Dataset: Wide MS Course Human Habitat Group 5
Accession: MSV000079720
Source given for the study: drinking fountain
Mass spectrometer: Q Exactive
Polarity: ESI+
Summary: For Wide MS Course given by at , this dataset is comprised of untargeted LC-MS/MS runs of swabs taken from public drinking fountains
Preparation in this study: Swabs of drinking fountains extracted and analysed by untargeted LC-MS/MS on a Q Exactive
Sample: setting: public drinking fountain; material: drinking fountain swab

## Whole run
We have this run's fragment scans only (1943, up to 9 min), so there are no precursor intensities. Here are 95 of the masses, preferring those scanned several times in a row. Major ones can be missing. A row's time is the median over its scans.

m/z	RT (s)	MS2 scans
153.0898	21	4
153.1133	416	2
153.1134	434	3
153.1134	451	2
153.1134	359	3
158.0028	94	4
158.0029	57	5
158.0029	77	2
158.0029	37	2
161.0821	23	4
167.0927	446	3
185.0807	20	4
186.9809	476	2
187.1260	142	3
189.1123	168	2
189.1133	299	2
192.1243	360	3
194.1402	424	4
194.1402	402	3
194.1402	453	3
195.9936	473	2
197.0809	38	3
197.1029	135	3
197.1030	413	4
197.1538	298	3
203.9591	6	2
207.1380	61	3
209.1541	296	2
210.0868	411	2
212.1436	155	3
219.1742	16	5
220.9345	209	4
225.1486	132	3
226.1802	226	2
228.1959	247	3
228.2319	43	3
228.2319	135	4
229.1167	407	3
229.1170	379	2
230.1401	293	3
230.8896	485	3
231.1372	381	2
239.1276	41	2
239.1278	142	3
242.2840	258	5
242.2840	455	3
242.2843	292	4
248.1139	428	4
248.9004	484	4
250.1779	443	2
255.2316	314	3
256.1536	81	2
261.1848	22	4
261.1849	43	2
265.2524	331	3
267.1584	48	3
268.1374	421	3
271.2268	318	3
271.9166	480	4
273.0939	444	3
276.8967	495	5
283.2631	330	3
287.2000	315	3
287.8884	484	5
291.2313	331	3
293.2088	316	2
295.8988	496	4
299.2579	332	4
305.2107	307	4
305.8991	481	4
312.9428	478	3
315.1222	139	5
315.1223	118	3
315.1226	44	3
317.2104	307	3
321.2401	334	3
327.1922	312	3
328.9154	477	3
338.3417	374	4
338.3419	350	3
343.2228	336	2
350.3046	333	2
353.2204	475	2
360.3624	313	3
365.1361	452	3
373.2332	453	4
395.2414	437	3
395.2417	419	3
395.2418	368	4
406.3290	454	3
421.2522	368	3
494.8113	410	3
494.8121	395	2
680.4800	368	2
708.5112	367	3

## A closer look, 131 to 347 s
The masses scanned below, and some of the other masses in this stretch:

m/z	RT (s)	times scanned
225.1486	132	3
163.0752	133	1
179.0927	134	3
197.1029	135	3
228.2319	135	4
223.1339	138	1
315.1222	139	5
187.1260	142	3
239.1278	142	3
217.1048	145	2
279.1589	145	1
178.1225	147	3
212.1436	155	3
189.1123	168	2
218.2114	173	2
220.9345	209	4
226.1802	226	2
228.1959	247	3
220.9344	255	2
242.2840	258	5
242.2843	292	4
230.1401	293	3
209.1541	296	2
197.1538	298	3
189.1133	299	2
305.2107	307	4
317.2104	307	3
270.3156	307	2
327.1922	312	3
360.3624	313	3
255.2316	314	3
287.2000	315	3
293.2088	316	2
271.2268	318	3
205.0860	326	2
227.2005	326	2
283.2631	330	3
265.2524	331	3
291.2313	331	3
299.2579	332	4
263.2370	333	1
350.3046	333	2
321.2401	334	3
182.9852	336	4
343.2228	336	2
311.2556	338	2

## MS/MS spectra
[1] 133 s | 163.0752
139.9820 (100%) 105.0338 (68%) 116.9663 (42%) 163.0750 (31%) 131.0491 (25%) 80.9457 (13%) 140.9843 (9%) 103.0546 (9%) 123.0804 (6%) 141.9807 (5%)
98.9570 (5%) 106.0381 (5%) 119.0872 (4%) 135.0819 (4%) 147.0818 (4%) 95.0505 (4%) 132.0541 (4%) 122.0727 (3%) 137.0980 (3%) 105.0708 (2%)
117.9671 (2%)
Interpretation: Composition C10H11O2+; not identified further. Much of the strong signal is not assigned to this ion.

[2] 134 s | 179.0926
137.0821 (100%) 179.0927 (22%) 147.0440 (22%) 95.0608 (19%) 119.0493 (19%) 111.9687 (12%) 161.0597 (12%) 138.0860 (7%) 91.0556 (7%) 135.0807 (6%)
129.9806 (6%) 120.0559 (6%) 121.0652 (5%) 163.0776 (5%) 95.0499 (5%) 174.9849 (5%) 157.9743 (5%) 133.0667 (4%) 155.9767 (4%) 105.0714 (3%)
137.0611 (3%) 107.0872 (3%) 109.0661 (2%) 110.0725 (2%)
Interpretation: Ion formula probably C8H11N4O+.
Peak assignments:
  95.0499 C6H7O+
  95.0608 C5H7N2+
  120.0559 C6H6N3+
  137.0821 C6H9N4+
  147.0440 C7H5N3O+•
  161.0597 C8H7N3O+•
  179.0927 C8H11N4O+ (precursor)

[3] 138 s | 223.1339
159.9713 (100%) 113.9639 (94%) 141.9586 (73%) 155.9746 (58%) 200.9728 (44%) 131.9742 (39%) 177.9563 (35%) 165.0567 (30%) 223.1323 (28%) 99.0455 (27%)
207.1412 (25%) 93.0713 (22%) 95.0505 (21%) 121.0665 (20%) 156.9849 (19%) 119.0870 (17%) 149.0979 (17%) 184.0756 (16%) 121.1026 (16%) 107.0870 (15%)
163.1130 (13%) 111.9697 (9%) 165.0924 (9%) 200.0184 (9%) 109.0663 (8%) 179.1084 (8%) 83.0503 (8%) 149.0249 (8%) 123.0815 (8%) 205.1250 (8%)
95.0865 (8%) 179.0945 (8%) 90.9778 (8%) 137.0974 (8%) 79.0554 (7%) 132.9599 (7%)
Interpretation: Mass differences fit C2H4O2 to 163.1130. No formula scored well. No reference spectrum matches.

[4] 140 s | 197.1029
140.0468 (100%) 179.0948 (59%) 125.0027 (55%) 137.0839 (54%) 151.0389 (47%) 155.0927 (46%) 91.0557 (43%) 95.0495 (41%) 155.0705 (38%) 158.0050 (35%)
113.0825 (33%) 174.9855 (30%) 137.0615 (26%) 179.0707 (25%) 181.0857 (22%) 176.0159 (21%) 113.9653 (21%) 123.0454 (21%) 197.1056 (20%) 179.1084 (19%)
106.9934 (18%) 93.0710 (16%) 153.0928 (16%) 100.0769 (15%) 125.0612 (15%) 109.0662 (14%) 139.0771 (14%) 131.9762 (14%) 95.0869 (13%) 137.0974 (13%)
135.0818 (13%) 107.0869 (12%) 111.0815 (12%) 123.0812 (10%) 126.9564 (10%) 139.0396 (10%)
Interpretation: Composition C8H13N4O2+; not identified further. This scan alone may not settle the call.

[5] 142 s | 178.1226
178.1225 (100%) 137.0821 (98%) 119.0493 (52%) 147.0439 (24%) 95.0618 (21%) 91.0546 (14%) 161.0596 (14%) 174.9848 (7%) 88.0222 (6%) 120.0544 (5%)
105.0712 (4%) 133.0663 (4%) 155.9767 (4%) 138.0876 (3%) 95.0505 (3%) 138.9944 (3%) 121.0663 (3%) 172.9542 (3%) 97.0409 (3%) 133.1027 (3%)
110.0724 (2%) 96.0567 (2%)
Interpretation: Composition C11H16NO+; not identified further. This scan alone may not settle the call.

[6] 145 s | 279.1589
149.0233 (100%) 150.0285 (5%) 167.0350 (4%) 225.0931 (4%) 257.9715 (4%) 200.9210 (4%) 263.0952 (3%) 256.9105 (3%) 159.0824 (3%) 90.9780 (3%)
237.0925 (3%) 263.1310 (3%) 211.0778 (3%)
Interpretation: C16H23O4+; most likely C16H22O4 as [M+H]+. No structure assigned. Class: Benzene and substituted derivatives.
Peak assignments:
  149.0233 C8H5O3+
  167.0350 C8H7O4+
Structure candidates for C16H22O4 [M+H]+, most likely first:
  Diisobutyl phthalate, CC(C)COC(=O)c1ccccc1C(=O)OCC(C)C, p=0.13
  Dibutyl phthalate, CCCCOC(=O)c1ccccc1C(=O)OCCCC, p=0.06
  Octyl hydrogen phthalate, CCCCCCCCOC(=O)c1ccccc1C(=O)O, p=0.04
  something else, p=0.77

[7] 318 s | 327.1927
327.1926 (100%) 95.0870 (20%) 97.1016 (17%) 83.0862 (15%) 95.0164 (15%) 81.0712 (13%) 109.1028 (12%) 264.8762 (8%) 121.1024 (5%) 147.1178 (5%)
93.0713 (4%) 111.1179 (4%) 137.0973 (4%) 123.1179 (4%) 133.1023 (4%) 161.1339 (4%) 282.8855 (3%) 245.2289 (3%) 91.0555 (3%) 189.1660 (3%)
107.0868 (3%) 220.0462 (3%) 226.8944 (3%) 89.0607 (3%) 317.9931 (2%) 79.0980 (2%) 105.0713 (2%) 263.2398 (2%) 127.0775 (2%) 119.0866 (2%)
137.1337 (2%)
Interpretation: Composition C19H28NaO3+; not identified further. This ion alone may not settle the call.

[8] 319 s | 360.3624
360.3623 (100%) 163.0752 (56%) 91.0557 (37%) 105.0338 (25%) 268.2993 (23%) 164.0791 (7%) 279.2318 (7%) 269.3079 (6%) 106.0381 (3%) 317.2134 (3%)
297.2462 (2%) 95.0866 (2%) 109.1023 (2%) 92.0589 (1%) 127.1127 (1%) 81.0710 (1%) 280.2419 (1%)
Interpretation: Composition C25H46N+; not identified further.

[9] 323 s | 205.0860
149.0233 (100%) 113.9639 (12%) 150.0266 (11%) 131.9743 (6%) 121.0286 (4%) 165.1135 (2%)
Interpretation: Ion formula probably C12H13O3+. May be an in-source fragment.
Peak assignments:
  149.0233 C8H5O3+

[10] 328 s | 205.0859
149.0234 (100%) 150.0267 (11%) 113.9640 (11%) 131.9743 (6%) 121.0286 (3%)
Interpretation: Ion formula probably C12H13O3+. This spectrum alone may not be enough to confirm it.
Peak assignments:
  149.0234 C8H5O3+
Structure candidates for C12H14O4 [M+H-H2O]+, most likely first:
  Monobutyl phthalate, CCCCOC(=O)c1ccccc1C(=O)O, p=0.30
  something else, p=0.70

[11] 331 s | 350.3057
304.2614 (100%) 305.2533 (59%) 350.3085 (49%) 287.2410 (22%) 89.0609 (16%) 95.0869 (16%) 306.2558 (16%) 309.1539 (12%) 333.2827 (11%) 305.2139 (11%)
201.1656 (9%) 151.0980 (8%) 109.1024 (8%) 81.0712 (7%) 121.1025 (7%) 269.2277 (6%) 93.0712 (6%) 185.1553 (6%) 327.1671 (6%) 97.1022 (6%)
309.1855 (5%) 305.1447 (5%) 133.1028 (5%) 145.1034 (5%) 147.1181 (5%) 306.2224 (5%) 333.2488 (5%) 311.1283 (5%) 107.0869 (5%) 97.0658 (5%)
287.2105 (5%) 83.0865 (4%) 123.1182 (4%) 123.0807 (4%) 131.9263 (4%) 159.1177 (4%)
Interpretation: C22H40NO2+; most likely C22H36O2 as [M+NH4]+. No structure assigned.

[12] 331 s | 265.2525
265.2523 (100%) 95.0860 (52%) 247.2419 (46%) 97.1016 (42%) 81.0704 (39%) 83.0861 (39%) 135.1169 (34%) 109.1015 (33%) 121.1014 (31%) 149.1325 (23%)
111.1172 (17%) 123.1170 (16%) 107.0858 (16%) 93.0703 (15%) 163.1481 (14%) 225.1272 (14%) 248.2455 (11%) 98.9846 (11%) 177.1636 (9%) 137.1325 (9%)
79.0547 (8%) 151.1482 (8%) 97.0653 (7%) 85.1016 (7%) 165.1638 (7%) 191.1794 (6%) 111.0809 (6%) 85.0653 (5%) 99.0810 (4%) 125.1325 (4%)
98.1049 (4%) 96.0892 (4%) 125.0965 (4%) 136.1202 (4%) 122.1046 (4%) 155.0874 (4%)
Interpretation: Composition C18H33O+; not identified further.
Peak assignments:
  79.0547 C6H7+
  81.0704 C6H9+
  83.0861 C6H11+
  85.0653 C5H9O+
  85.1016 C6H13+
  93.0703 C7H9+
  95.0860 C7H11+
  97.0653 C6H9O+
  97.1016 C7H13+
  99.0810 C6H11O+
  107.0858 C8H11+
  109.1015 C8H13+
  111.0809 C7H11O+
  111.1172 C8H15+
  121.1014 C9H13+
  123.1170 C9H15+
  125.0965 C8H13O+
  125.1325 C9H17+
  135.1169 C10H15+
  137.1325 C10H17+
  149.1325 C11H17+
  151.1482 C11H19+
  163.1481 C12H19+
  165.1638 C12H21+
  177.1636 C13H21+
  191.1794 C14H23+
  265.2523 C18H33O+ (precursor)

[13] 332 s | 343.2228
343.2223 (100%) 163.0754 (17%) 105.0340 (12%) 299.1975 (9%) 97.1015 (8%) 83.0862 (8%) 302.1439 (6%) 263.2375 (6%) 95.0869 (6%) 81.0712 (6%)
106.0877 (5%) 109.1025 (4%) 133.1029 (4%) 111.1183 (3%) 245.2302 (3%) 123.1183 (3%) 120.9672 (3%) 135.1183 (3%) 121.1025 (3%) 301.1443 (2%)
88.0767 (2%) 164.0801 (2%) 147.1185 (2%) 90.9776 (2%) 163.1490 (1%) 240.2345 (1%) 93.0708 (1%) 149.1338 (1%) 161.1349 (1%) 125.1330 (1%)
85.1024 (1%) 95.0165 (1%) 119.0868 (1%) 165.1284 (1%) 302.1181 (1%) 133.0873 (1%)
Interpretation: Fragments with one fitting formula: 165.1284 C11H17O+, 163.1490 C12H19+, 125.1330 C9H17+, 97.1015 C7H13+, 83.0862 C6H11+. No formula scored well. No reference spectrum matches.

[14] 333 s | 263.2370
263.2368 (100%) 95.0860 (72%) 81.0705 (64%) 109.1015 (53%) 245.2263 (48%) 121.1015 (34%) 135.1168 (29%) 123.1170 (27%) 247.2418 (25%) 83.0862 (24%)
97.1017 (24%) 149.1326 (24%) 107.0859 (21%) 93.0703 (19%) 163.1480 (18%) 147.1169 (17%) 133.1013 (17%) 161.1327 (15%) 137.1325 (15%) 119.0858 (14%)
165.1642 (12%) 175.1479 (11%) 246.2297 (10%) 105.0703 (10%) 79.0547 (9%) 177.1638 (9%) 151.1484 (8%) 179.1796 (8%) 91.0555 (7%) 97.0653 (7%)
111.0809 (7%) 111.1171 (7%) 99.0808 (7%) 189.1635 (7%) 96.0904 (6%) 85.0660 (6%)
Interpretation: C18H31O+; most likely C18H32O2 as [M+H-H2O]+. No structure assigned. Class: Fatty Acyls.
Peak assignments:
  79.0547 C6H7+
  81.0705 C6H9+
  83.0862 C6H11+
  85.0660 C5H9O+
  91.0555 C7H7+
  93.0703 C7H9+
  95.0860 C7H11+
  97.0653 C6H9O+
  97.1017 C7H13+
  99.0808 C6H11O+
  105.0703 C8H9+
  107.0859 C8H11+
  109.1015 C8H13+
  111.0809 C7H11O+
  111.1171 C8H15+
  119.0858 C9H11+
  121.1015 C9H13+
  123.1170 C9H15+
  133.1013 C10H13+
  135.1168 C10H15+
  137.1325 C10H17+
  147.1169 C11H15+
  149.1326 C11H17+
  151.1484 C11H19+
  161.1327 C12H17+
  163.1480 C12H19+
  165.1642 C12H21+
  175.1479 C13H19+
  177.1638 C13H21+
  179.1796 C13H23+
  263.2368 C18H31O+ (precursor)

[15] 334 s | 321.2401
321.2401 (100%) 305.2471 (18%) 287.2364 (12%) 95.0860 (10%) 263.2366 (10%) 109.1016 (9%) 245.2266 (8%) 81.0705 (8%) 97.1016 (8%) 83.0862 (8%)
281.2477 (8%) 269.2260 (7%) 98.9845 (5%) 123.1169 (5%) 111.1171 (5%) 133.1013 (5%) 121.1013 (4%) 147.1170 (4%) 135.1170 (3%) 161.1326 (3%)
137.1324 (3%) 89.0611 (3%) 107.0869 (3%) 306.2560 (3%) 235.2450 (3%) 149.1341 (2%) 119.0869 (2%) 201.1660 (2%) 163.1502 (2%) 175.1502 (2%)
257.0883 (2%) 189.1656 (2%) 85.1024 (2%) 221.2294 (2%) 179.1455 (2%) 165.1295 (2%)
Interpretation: C18H34NaO3+; most likely C18H34O3 as [M+Na]+. No structure assigned.
Peak assignments:
  81.0705 C6H9+
  83.0862 C6H11+
  85.1024 C6H13+
  95.0860 C7H11+
  97.1016 C7H13+
  107.0869 C8H11+
  109.1016 C8H13+
  111.1171 C8H15+
  119.0869 C9H11+
  121.1013 C9H13+
  123.1169 C9H15+
  133.1013 C10H13+
  135.1170 C10H15+
  137.1324 C10H17+
  147.1170 C11H15+
  161.1326 C12H17+
  245.2266 C18H29+
  281.2477 C18H33O2+
  321.2401 C18H34NaO3+ (precursor)
Structure candidates for C18H34O3 [M+Na]+, most likely first:
  FA 18:1+1O, CCCCCCCCC1OC1CCCCCCCC(=O)O, p=0.10
  something else, p=0.90

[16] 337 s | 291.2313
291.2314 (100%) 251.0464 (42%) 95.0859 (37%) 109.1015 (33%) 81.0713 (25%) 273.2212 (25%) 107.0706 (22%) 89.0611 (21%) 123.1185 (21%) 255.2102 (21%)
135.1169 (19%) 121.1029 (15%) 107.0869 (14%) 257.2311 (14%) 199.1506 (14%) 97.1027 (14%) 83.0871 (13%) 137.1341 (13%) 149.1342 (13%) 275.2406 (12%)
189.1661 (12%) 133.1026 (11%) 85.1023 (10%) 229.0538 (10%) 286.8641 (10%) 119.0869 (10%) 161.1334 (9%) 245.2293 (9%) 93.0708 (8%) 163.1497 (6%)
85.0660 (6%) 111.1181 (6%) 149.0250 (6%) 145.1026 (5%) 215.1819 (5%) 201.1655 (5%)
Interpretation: Composition C19H31O2+; not identified further. This scan alone may not settle the call.

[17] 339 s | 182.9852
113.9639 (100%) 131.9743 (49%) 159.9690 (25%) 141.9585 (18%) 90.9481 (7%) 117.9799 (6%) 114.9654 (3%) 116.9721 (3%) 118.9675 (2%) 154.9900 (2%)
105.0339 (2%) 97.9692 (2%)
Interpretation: Reads as inorganic or metal-containing ion.

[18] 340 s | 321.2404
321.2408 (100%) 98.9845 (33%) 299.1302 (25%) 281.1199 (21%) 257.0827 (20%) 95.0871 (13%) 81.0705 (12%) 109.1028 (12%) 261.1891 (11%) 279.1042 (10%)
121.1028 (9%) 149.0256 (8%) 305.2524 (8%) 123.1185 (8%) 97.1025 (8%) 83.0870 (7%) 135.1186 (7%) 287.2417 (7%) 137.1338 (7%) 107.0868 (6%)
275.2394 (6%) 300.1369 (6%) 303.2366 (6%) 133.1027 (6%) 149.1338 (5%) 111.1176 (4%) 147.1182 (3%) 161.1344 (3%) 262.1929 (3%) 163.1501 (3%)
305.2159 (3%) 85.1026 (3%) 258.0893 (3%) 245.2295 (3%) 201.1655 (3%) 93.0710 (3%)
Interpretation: Ion formula probably C18H34NaO3+. This scan alone may not settle the call.

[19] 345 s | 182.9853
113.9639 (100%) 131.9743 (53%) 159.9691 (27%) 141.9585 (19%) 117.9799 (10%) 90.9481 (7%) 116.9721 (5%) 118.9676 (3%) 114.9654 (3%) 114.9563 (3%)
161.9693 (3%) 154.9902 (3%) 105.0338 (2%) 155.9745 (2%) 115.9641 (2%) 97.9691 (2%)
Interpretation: Reads as inorganic or metal-containing ion.

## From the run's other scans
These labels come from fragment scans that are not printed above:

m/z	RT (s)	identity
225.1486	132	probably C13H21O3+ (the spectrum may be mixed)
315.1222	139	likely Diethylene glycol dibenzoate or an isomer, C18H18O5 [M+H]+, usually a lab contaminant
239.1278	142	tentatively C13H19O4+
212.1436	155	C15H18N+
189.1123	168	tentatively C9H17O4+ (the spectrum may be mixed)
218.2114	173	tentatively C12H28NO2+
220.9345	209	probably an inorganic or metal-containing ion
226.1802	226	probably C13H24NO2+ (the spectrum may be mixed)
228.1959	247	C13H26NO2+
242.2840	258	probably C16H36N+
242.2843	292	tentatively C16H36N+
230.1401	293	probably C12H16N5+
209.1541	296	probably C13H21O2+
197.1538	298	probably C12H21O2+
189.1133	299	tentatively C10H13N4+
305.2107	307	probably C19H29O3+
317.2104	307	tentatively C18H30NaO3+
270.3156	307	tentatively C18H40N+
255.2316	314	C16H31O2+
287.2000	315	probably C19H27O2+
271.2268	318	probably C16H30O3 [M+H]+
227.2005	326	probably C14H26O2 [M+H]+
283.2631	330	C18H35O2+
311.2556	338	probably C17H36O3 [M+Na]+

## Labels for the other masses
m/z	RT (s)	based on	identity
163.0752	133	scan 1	probably C10H11O2+ (the spectrum may be mixed)
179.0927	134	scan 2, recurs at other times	tentatively C8H11N4O+ (perhaps background, or a peak's tail)
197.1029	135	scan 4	probably C8H13N4O2+
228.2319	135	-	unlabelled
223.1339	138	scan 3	unlabelled
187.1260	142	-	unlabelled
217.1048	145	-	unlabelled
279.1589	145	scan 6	probably C16H22O4 [M+H]+
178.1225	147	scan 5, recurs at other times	probably C11H16NO+ (perhaps background, or a peak's tail)
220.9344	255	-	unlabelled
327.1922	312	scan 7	probably C19H28NaO3+
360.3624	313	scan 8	probably C25H46N+
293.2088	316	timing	probably [M+Na]+ of the molecule that gives 271.2268 (C16H30O3)
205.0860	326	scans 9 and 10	tentatively C12H13O3+
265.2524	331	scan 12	C18H33O+
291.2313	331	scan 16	probably C19H31O2+
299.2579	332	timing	probably [M+H]+ of the molecule that gives 321.2401 (C18H34O3)
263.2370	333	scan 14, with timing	probably [M+H-2H2O]+ of the molecule that gives 321.2401 (C18H34O3)
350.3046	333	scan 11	probably C22H36O2 [M+NH4]+
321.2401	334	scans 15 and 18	probably C18H34O3 [M+Na]+
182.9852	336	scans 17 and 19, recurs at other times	probably an inorganic or metal-containing ion (perhaps background, or a peak's tail)
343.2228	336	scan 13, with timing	probably [M+2Na-H]+ of the molecule that gives 321.2401 (C18H34O3)

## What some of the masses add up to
- At 318 s, 2 masses probably come from one molecule, C16H30O3: 271.2268 [M+H]+ and 293.2088 [M+Na]+.
- At 334 s, 4 masses probably come from one molecule, C18H34O3: 321.2401 [M+Na]+, 299.2579 [M+H]+, 263.2370 [M+H-2H2O]+ and 343.2228 [M+2Na-H]+.